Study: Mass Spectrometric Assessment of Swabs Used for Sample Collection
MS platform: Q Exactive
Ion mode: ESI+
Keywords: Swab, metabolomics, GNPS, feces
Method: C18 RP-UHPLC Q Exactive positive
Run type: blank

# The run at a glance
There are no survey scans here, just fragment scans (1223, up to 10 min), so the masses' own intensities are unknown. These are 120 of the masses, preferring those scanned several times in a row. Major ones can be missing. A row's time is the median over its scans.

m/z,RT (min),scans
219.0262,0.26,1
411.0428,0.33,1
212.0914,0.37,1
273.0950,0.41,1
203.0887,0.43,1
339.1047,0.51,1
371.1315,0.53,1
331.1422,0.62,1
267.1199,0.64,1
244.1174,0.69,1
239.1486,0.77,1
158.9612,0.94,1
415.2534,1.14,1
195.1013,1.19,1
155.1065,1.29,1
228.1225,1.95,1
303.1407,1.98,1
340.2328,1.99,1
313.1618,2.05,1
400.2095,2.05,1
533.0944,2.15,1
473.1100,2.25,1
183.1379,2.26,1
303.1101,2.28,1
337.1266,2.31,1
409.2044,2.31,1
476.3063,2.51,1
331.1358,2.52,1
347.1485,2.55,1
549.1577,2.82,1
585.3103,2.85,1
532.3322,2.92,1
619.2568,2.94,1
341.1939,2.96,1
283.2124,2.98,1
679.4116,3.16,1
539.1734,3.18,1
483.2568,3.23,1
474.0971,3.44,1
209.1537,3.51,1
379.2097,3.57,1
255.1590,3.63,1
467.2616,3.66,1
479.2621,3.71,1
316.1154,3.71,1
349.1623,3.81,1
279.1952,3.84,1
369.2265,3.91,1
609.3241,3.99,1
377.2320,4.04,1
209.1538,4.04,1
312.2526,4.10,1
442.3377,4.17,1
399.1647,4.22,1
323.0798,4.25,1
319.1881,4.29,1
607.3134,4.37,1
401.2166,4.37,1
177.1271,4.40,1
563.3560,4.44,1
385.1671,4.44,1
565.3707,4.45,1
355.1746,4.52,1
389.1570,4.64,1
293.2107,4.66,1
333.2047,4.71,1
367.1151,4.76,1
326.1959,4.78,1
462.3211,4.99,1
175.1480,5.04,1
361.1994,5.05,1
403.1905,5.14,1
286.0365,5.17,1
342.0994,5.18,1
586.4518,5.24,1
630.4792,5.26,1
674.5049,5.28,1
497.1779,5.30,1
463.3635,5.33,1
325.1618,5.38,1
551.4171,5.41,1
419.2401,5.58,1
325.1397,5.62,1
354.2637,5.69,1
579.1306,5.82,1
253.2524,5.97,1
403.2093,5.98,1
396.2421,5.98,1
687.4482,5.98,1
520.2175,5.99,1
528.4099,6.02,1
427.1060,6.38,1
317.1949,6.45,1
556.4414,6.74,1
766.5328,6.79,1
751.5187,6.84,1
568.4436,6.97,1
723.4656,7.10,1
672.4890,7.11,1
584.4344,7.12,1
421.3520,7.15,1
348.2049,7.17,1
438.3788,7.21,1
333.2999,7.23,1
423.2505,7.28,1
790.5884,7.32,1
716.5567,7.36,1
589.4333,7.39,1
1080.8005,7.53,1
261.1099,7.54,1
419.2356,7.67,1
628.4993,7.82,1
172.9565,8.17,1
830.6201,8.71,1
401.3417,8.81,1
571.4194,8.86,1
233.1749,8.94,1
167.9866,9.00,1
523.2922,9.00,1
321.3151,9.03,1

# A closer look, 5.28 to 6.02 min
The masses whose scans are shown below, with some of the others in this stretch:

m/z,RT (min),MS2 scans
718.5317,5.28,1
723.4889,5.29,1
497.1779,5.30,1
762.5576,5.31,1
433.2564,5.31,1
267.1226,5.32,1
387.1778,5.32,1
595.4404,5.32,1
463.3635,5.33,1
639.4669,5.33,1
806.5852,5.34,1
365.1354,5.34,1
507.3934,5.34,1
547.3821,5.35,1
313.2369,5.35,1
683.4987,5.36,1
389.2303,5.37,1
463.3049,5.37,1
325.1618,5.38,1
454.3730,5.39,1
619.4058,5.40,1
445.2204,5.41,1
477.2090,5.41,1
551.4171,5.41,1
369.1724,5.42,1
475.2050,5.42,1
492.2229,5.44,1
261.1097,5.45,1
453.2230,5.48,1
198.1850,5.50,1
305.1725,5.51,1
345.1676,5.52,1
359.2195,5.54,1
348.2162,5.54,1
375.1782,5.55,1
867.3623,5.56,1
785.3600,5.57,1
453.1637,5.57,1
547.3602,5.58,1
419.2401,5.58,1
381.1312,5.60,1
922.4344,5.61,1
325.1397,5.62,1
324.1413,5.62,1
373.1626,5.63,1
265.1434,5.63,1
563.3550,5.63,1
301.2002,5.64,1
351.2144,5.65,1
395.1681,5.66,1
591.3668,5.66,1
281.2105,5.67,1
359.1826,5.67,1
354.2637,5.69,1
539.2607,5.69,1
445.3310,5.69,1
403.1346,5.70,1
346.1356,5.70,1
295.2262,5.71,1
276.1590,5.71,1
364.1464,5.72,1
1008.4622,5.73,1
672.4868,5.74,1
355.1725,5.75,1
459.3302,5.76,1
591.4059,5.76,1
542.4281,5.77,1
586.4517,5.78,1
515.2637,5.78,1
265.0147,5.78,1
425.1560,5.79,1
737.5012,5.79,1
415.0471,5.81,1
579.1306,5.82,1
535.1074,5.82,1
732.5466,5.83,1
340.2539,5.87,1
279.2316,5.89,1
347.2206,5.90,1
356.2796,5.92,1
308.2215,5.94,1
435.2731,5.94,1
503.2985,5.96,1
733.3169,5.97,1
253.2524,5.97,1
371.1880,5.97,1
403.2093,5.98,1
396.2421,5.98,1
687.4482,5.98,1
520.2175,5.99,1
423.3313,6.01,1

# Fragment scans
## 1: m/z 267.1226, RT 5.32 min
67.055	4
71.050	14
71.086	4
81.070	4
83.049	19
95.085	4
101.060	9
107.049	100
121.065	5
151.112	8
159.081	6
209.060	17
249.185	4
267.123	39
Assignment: The ion is C14H19O5+.
Fragment ions:
  267.123 precursor
  159.081 C11H11O+ (loss of C3H8O4)
  151.112 C10H15O+ (loss of C4H4O4)
  121.065 C8H9O+ (loss of C6H10O4)
  107.049 C7H7O+ (loss of C7H12O4)
  101.060 C5H9O2+ (loss of C9H10O3)
  83.049 C5H7O+ (loss of C9H12O4)
  71.086 C5H11+ (loss of C9H8O5)
  71.050 C4H7O+ (loss of C10H12O4)
  67.055 C5H7+

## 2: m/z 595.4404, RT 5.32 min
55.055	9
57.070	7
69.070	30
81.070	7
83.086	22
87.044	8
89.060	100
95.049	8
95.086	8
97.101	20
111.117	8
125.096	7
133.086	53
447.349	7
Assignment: Tentative composition C31H63O10+.
Fragment ions:
  133.086 C6H13O3+
  125.096 C8H13O+
  111.117 C8H15+
  97.101 C7H13+
  95.086 C7H11+
  95.049 C6H7O+
  89.060 C4H9O2+
  87.044 C4H7O2+
  83.086 C6H11+
  81.070 C6H9+
  69.070 C5H9+
  57.070 C4H9+
  55.055 C4H7+

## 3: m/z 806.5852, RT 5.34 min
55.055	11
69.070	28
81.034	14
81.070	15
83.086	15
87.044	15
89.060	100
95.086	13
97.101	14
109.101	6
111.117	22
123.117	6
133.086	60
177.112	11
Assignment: Low-mass fragments fit 133.086 C6H13O3+, 123.117 C9H15+, 111.117 C8H15+, 109.101 C8H13+, 97.101 C7H13+, 95.086 C7H11+, 89.060 C4H9O2+, 87.044 C4H7O2+, 83.086 C6H11+, 81.070 C6H9+, 81.034 C5H5O+, 69.070 C5H9+, 55.055 C4H7+.

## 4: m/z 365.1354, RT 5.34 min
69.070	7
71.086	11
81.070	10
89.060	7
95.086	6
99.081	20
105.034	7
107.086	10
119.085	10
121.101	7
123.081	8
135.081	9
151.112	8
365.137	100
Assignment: Tentative composition C20H22NaO5+.
Fragment ions:
  365.137 precursor
  151.112 C10H15O+
  135.081 C9H11O+
  123.081 C8H11O+
  121.101 C9H13+
  119.085 C9H11+
  107.086 C8H11+
  105.034 C7H5O+
  99.081 C6H11O+
  95.086 C7H11+
  81.070 C6H9+
  71.086 C5H11+
  69.070 C5H9+

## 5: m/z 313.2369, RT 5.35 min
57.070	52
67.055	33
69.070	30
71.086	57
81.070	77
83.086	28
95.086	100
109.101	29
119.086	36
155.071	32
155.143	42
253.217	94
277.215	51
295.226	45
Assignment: The ion is C18H33O4+.
Fragment ions:
  295.226 C18H31O3+ (loss of H2O)
  253.217 C16H29O2+ (loss of C2H4O2)
  155.143 C10H19O+ (loss of C8H14O3)
  155.071 C8H11O3+ (loss of C10H22O)
  119.086 C9H11+
  109.101 C8H13+
  95.086 C7H11+
  83.086 C6H11+
  81.070 C6H9+
  71.086 C5H11+
  69.070 C5H9+
  67.055 C5H7+
  57.070 C4H9+

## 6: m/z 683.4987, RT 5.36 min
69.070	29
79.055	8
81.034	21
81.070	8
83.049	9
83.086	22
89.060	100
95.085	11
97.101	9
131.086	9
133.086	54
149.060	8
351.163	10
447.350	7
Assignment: Low-mass fragments fit 133.086 C6H13O3+, 131.086 C10H11+, 97.101 C7H13+, 95.085 C7H11+, 89.060 C4H9O2+, 83.086 C6H11+, 83.049 C5H7O+, 81.070 C6H9+, 81.034 C5H5O+, 79.055 C6H7+, 69.070 C5H9+.

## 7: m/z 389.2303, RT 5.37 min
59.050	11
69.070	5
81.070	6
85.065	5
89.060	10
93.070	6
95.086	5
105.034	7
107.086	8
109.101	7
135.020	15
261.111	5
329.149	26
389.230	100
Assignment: Low-mass fragments fit 109.101 C8H13+, 107.086 C8H11+, 95.086 C7H11+, 93.070 C7H9+, 89.060 C4H9O2+, 85.065 C5H9O+, 81.070 C6H9+, 69.070 C5H9+, 59.050 C3H7O+.

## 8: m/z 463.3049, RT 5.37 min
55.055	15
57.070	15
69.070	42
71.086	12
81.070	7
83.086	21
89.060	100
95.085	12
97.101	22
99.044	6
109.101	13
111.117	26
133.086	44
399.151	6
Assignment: Tentative composition C27H43O6+.
Fragment ions:
  111.117 C8H15+
  109.101 C8H13+
  99.044 C5H7O2+
  97.101 C7H13+
  95.085 C7H11+
  83.086 C6H11+
  81.070 C6H9+
  71.086 C5H11+
  69.070 C5H9+
  57.070 C4H9+
  55.055 C4H7+

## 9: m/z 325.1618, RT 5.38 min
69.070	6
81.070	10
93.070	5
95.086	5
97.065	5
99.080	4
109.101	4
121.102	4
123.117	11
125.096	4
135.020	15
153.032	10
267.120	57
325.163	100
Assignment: Likely formula C15H26O6 ([M+Na]+, ion C15H26NaO6+).
Fragment ions:
  325.163 precursor
  267.120 C12H20NaO5+ (loss of C3H6O)
  125.096 C8H13O+
  123.117 C9H15+
  121.102 C9H13+
  109.101 C8H13+
  99.080 C6H11O+
  97.065 C6H9O+
  95.086 C7H11+
  93.070 C7H9+
  81.070 C6H9+
  69.070 C5H9+

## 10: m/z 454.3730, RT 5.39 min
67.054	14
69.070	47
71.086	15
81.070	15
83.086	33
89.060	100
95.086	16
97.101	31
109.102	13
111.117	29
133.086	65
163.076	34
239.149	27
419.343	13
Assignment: Likely formula C23H48O7 ([M+NH4]+, ion C23H52NO7+). A better scan would help confirm this.
Fragment ions:
  239.149 C10H23O6+
  163.076 C10H11O2+
  133.086 C6H13O3+
  111.117 C8H15+
  109.102 C8H13+
  97.101 C7H13+
  95.086 C7H11+
  89.060 C4H9O2+
  83.086 C6H11+
  81.070 C6H9+
  71.086 C5H11+
  69.070 C5H9+
  67.054 C5H7+

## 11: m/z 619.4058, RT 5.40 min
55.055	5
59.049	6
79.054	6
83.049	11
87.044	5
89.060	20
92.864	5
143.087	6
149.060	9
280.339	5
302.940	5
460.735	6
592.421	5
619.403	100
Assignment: Low-mass fragments fit 89.060 C4H9O2+, 87.044 C4H7O2+, 83.049 C5H7O+, 79.054 C6H7+, 59.049 C3H7O+, 55.055 C4H7+.

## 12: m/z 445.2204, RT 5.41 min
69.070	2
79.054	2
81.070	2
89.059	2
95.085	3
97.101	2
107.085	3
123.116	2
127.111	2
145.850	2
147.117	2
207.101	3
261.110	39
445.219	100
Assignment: Low-mass fragments fit 147.117 C11H15+, 107.085 C8H11+, 95.085 C7H11+, 89.059 C4H9O2+, 79.054 C6H7+.

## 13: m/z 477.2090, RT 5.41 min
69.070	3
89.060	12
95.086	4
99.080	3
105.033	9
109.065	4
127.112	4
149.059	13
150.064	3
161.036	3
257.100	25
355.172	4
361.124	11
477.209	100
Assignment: Likely formula C23H34O9 ([M+Na]+, ion C23H34NaO9+). Class: Benzene and substituted derivatives.
Fragment ions:
  477.209 precursor
  355.172 C16H28NaO7+ (loss of C7H6O2)
  257.100 C10H18NaO6+
  149.059 C9H9O2+
  127.112 C8H15O+
  109.065 C7H9O+
  105.033 C7H5O+
  99.080 C6H11O+
  95.086 C7H11+
  89.060 C4H9O2+
  69.070 C5H9+

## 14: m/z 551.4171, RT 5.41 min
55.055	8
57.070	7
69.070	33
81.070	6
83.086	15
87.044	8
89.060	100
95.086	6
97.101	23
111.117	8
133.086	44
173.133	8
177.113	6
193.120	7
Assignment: Low-mass fragments fit 133.086 C6H13O3+, 111.117 C8H15+, 97.101 C7H13+, 95.086 C7H11+, 89.060 C4H9O2+, 87.044 C4H7O2+, 83.086 C6H11+, 81.070 C6H9+, 69.070 C5H9+, 57.070 C4H9+, 55.055 C4H7+.

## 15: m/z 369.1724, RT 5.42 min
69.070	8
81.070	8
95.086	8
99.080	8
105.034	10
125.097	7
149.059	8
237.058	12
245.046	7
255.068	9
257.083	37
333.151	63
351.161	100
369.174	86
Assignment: Ranked ion formulas (unconfirmed): C20H22FN4O2+ 0.76; C21H26N2O2P+ 0.08. The first would be C20H21FN4O2 as [M+H]+. Under C20H22FN4O2+: assigned ions: 351.161 C20H20FN4O+, 333.151 C20H18FN4+, 257.083 C13H10FN4O+, 255.068 C13H8FN4O+, 245.046 C11H6FN4O2+, 149.059 C9H9O2+, 125.097 C8H13O+, 105.034 C7H5O+, 99.080 C6H11O+, 95.086 C7H11+, 81.070 C6H9+, 69.070 C5H9+.

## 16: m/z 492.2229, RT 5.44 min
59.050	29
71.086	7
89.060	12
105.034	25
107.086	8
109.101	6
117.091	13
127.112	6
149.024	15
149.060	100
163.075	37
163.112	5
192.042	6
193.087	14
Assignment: Likely formula C25H30O9 ([M+NH4]+, ion C25H34NO9+). Class: Benzene and substituted derivatives.
Fragment ions:
  193.087 C11H13O3+
  163.112 C11H15O+
  163.075 C10H11O2+
  149.060 C9H9O2+
  149.024 C8H5O3+
  127.112 C8H15O+
  117.091 C6H13O2+
  109.101 C8H13+
  107.086 C8H11+
  105.034 C7H5O+
  89.060 C4H9O2+
  71.086 C5H11+
  59.050 C3H7O+

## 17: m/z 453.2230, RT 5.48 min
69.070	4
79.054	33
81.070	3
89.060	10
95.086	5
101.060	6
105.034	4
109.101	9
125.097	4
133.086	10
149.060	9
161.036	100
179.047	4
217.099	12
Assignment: Ranked ion formulas (unconfirmed): C25H34NaO6+ 0.12. Low-mass fragments fit 133.086 C6H13O3+, 109.101 C8H13+, 101.060 C5H9O2+, 89.060 C4H9O2+, 79.054 C6H7+.

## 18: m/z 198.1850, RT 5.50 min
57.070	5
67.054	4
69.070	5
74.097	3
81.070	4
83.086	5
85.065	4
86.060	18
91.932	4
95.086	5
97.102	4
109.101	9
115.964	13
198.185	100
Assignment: Likely formula C12H23NO ([M+H]+, ion C12H24NO+).
Fragment ions:
  198.185 precursor
  109.101 C8H13+ (loss of C4H11NO)
  97.102 C7H13+ (loss of C5H11NO)
  95.086 C7H11+ (loss of C5H13NO)
  86.060 C4H8NO+ (loss of C8H16)
  85.065 C5H9O+ (loss of C7H15N)
  83.086 C6H11+ (loss of C6H13NO)
  81.070 C6H9+ (loss of C6H15NO)
  74.097 C4H12N+ (loss of C8H12O)
  69.070 C5H9+ (loss of C7H15NO)
  67.054 C5H7+ (loss of C7H17NO)
  57.070 C4H9+ (loss of C8H15NO)
Structure candidates for C12H23NO [M+H]+, most likely first:
  N-Octyl-2-pyrrolidone, CCCCCCCCN1CCCC1=O (0.06)
  Azacyclotridecan-2-one, O=C1CCCCCCCCCCCN1 (0.04)
  other (0.90)

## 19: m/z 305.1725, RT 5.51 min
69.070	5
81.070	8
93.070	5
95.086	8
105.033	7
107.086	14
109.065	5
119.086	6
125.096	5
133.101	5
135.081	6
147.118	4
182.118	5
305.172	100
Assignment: Low-mass fragments fit 135.081 C9H11O+, 133.101 C10H13+, 125.096 C8H13O+, 119.086 C9H11+, 109.065 C7H9O+, 107.086 C8H11+, 95.086 C7H11+, 93.070 C7H9+, 81.070 C6H9+, 69.070 C5H9+.

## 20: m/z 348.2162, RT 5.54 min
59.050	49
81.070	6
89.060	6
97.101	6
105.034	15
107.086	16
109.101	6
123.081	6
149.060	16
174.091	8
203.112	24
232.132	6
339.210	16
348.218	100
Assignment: Tentative composition C20H30NO4+.
Fragment ions:
  348.218 precursor
  174.091 C11H12NO+ (loss of C9H18O3)
  149.060 C9H9O2+ (loss of C11H21NO2)
  123.081 C8H11O+
  109.101 C8H13+
  107.086 C8H11+
  105.034 C7H5O+
  97.101 C7H13+
  81.070 C6H9+
  59.050 C3H7O+

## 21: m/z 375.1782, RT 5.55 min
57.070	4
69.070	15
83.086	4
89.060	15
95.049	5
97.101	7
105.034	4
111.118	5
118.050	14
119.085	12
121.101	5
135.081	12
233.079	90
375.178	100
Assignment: Tentative composition C19H28NaO6+.
Fragment ions:
  375.178 precursor
  233.079 C11H14NaO4+ (loss of C8H14O2)
  135.081 C9H11O+
  121.101 C9H13+
  119.085 C9H11+
  111.118 C8H15+
  105.034 C7H5O+
  97.101 C7H13+
  95.049 C6H7O+
  89.060 C4H9O2+
  83.086 C6H11+
  69.070 C5H9+
  57.070 C4H9+

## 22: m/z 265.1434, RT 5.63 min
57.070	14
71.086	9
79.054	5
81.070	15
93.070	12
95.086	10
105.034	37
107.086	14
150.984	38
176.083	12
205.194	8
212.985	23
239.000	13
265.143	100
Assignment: The ion is C15H21O4+.
Fragment ions:
  265.143 precursor
  176.083 C11H12O2+•
  107.086 C8H11+ (loss of C7H10O4)
  105.034 C7H5O+ (loss of C8H16O3)
  95.086 C7H11+ (loss of C8H10O4)
  93.070 C7H9+ (loss of C8H12O4)
  81.070 C6H9+ (loss of C9H12O4)
  79.054 C6H7+ (loss of C9H14O4)
  71.086 C5H11+ (loss of C10H10O4)
  57.070 C4H9+

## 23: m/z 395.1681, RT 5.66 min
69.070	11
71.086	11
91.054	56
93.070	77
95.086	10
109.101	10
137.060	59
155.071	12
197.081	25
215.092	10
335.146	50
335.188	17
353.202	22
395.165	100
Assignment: Low-mass fragments fit 137.060 C8H9O2+, 109.101 C8H13+, 95.086 C7H11+, 93.070 C7H9+, 91.054 C7H7+, 71.086 C5H11+, 69.070 C5H9+.

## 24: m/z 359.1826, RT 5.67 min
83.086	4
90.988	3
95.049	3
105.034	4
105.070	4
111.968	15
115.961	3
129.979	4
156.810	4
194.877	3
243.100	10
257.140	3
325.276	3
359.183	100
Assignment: Tentative composition C19H28NaO5+. A better scan would help confirm this.

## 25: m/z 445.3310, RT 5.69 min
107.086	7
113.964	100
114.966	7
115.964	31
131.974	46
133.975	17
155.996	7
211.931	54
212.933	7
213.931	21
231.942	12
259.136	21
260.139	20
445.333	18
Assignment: Low-mass fragments fit 107.086 C8H11+.

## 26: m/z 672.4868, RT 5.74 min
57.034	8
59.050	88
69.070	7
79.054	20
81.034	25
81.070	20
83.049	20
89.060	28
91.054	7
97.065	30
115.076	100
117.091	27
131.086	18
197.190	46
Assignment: Ranked ion formulas (unconfirmed): C37H70NO7S+ 0.34. Low-mass fragments fit 131.086 C10H11+, 117.091 C6H13O2+, 115.076 C6H11O2+, 97.065 C6H9O+, 91.054 C7H7+, 89.060 C4H9O2+, 83.049 C5H7O+, 81.070 C6H9+, 81.034 C5H5O+, 79.054 C6H7+, 69.070 C5H9+, 59.050 C3H7O+, 57.034 C3H5O+.

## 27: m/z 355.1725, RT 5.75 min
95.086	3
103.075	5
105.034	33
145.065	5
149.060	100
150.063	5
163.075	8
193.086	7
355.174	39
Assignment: Unassigned.

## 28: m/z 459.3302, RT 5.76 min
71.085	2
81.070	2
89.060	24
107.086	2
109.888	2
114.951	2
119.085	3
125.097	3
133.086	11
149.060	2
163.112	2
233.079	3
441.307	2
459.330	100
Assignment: Ranked ion formulas (unconfirmed): C25H47O7+ 0.36. Low-mass fragments fit 163.112 C11H15O+, 133.086 C6H13O3+, 125.097 C8H13O+, 119.085 C9H11+, 107.086 C8H11+, 89.060 C4H9O2+, 81.070 C6H9+, 71.085 C5H11+.

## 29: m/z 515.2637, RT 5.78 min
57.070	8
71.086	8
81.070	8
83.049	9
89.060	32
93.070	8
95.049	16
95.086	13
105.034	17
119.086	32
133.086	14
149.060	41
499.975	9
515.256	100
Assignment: Ranked ion formulas (unconfirmed): C29H39O8+ 0.77. Under C29H39O8+: assigned ions: 149.060 C9H9O2+, 119.086 C9H11+, 105.034 C7H5O+, 95.086 C7H11+, 95.049 C6H7O+, 93.070 C7H9+, 83.049 C5H7O+, 81.070 C6H9+, 71.086 C5H11+, 57.070 C4H9+.

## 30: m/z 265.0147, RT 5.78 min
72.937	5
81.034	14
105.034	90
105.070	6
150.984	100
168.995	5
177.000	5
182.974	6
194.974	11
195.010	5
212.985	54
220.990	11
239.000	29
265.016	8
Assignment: Reads as iron adduct ion (FeC11H13O4+).

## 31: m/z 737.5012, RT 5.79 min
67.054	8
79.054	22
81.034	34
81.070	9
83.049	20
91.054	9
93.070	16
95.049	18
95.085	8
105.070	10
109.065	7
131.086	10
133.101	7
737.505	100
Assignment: [M+Na]+ of C36H74O13, probably PPG (12), CC(O)COC(C)COC(C)COC(C)COC(C)COC(C)COC(C)COC(C)COC(C)COC(C)COC(C)COC(C)CO. Class: Organooxygen compounds. This ion alone may not settle the call.
Fragment ions:
  737.505 precursor
  133.101 C10H13+
  131.086 C10H11+
  109.065 C7H9O+
  105.070 C8H9+
  95.085 C7H11+
  95.049 C6H7O+
  93.070 C7H9+
  91.054 C7H7+
  83.049 C5H7O+
  81.070 C6H9+
  81.034 C5H5O+
  79.054 C6H7+
  67.054 C5H7+

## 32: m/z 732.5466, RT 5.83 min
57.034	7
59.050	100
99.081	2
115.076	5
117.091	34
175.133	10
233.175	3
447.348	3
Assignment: Elutes with scan 31, and the two masses fit one molecule, C36H74O13, as [M+Na]+ there and [M+NH4]+ here. Best structure, with high confidence: PPG (12), CC(O)COC(C)COC(C)COC(C)COC(C)COC(C)COC(C)COC(C)COC(C)COC(C)COC(C)COC(C)CO (C36H74O13, [M+NH4]+). Class: Organooxygen compounds.
Fragment ions:
  175.133 C9H19O3+
  117.091 C6H13O2+
  115.076 C6H11O2+
  59.050 C3H7O+
  57.034 C3H5O+
Structure candidates for C36H74O13 [M+NH4]+, most likely first:
  PPG (12), CC(O)COC(C)COC(C)COC(C)COC(C)COC(C)COC(C)COC(C)COC(C)COC(C)COC(C)COC(C)CO (0.95)
  other (0.05)

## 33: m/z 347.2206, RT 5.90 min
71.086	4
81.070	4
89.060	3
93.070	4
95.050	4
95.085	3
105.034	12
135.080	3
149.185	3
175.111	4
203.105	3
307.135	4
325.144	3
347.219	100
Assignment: Low-mass fragments fit 135.080 C9H11O+, 95.085 C7H11+, 95.050 C6H7O+, 93.070 C7H9+, 89.060 C4H9O2+, 81.070 C6H9+, 71.086 C5H11+.

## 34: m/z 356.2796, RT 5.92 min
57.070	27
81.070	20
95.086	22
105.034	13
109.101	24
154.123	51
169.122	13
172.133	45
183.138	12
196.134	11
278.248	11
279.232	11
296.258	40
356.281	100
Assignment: Likely formula C20H37NO4 ([M+H]+, ion C20H38NO4+).
Fragment ions:
  356.281 precursor
  296.258 C18H34NO2+ (loss of C2H4O2)
  279.232 C18H31O2+ (loss of C2H7NO2)
  278.248 C18H32NO+ (loss of C2H6O3)
  196.134 C11H18NO2+ (loss of C9H20O2)
  183.138 C11H19O2+ (loss of C9H19NO2)
  172.133 C9H18NO2+ (loss of C11H20O2)
  169.122 C10H17O2+ (loss of C10H21NO2)
  154.123 C9H16NO+
  109.101 C8H13+
  105.034 C7H5O+
  95.086 C7H11+
  81.070 C6H9+
  57.070 C4H9+

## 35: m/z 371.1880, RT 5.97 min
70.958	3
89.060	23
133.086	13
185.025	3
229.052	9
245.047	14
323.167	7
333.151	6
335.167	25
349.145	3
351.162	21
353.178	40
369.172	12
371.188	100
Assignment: Neutral losses: H2O to 353.178, 2 H2O to 335.167. Low-mass fragments fit 133.086 C6H13O3+, 89.060 C4H9O2+.

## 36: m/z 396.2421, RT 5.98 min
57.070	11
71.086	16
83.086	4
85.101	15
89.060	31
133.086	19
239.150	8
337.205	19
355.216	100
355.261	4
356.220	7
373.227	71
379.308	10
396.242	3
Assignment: Low-mass fragments fit 133.086 C6H13O3+, 89.060 C4H9O2+, 85.101 C6H13+, 71.086 C5H11+, 57.070 C4H9+.

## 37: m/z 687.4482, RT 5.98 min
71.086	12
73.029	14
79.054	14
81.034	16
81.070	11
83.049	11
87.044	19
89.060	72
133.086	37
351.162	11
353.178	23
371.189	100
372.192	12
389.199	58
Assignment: Ranked ion formulas (unconfirmed): C37H67O9S+ 0.67. The first would be C37H66O9S as [M+H]+. Under C37H67O9S+: fragment formulas: 389.199 C19H33O6S+, 371.189 C19H31O5S+, 353.178 C19H29O4S+, 351.162 C19H27O4S+, 87.044 C4H7O2+, 83.049 C5H7O+, 81.070 C6H9+, 81.034 C5H5O+, 79.054 C6H7+, 73.029 C3H5O2+, 71.086 C5H11+.

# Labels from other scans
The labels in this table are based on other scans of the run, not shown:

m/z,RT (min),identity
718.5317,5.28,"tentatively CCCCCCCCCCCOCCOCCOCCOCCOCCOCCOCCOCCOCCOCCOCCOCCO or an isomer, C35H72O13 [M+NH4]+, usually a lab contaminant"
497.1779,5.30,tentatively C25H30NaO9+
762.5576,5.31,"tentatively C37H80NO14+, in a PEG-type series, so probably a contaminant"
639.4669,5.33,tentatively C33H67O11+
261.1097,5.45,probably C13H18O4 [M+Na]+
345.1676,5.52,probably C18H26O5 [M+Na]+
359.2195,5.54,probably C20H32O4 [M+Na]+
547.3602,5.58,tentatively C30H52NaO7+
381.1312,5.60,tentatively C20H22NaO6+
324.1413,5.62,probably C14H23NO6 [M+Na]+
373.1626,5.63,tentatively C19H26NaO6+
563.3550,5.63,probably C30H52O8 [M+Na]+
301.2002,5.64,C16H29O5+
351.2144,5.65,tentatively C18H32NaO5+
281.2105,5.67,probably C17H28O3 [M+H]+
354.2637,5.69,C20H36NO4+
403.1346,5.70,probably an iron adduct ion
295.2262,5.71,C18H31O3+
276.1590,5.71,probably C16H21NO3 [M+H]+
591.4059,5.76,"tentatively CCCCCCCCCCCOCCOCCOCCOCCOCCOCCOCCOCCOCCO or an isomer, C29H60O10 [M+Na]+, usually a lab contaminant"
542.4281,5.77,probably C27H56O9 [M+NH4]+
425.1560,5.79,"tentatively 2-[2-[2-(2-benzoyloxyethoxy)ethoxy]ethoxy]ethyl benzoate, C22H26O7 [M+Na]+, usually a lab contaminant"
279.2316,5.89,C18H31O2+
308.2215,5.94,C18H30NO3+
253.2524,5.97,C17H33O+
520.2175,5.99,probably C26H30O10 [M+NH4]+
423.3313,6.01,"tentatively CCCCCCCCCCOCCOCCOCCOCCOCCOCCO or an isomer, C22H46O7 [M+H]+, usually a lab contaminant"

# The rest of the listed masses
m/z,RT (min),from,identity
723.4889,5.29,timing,"probably [M+Na]+ of the molecule that gives 718.5317 (C35H72O13), usually a lab contaminant"
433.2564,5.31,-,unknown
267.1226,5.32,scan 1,C14H19O5+
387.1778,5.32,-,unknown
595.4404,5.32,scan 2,tentatively C31H63O10+
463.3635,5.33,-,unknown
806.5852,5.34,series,"probably an ethoxylated polymer, in a series with steps of C2H4O"
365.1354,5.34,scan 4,tentatively C20H22NaO5+
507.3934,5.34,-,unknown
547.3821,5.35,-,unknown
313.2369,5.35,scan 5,C18H33O4+
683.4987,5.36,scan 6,unknown
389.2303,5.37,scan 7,unknown
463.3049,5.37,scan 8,tentatively C27H43O6+
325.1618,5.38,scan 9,probably C15H26O6 [M+Na]+
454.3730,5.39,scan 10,"probably C23H48O7 [M+NH4]+, in a PEG-type series, so probably a contaminant"
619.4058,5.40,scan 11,unknown
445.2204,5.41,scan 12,unknown
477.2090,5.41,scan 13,probably C23H34O9 [M+Na]+
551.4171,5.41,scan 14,unknown
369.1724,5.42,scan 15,unknown
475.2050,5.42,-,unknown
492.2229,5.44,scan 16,probably C25H30O9 [M+NH4]+
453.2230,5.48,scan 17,unknown
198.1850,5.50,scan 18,probably C12H23NO [M+H]+
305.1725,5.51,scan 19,unknown
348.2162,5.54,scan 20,tentatively C20H30NO4+
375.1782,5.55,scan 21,tentatively C19H28NaO6+
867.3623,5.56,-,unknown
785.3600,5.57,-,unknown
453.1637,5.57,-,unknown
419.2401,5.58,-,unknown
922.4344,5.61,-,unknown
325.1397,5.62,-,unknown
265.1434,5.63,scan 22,C15H21O4+
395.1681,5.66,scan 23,unknown
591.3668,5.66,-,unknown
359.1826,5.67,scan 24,tentatively C19H28NaO5+
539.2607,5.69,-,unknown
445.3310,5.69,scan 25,unknown
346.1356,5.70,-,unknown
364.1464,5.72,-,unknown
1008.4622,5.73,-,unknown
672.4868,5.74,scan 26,unknown
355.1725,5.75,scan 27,unknown
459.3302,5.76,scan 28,unknown
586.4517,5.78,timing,"probably [M+NH4]+ of the molecule that gives 591.4059 (tentatively CCCCCCCCCCCOCCOCCOCCOCCOCCOCCOCCOCCOCCO or an isomer), usually a lab contaminant"
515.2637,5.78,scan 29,unknown
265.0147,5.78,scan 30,probably an iron adduct ion
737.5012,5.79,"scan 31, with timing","probably [M+Na]+ of the molecule that gives 732.5466 (PPG (12)), usually a lab contaminant"
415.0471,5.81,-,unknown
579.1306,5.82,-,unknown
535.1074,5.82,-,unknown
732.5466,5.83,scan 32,"PPG (12), C36H74O13 [M+NH4]+, usually a lab contaminant"
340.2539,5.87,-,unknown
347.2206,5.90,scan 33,unknown
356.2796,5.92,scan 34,probably C20H37NO4 [M+H]+
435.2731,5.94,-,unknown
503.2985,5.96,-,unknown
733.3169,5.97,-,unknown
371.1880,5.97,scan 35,unknown
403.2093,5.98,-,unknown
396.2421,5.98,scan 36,unknown
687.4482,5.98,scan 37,unknown

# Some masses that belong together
- At 5.28 min, 2 masses probably come from one molecule, tentatively CCCCCCCCCCCOCCOCCOCCOCCOCCOCCOCCOCCOCCOCCOCCOCCO or an isomer (C35H72O13), usually a lab contaminant: 718.5317 [M+NH4]+ and 723.4889 [M+Na]+.
- At 5.76 min, 2 masses probably come from one molecule, tentatively CCCCCCCCCCCOCCOCCOCCOCCOCCOCCOCCOCCOCCO or an isomer (C29H60O10), usually a lab contaminant: 591.4059 [M+Na]+ and 586.4517 [M+NH4]+.
- At 5.83 min, 2 masses probably come from one molecule, PPG (12) (C36H74O13), usually a lab contaminant: 732.5466 [M+NH4]+ and 737.5012 [M+Na]+.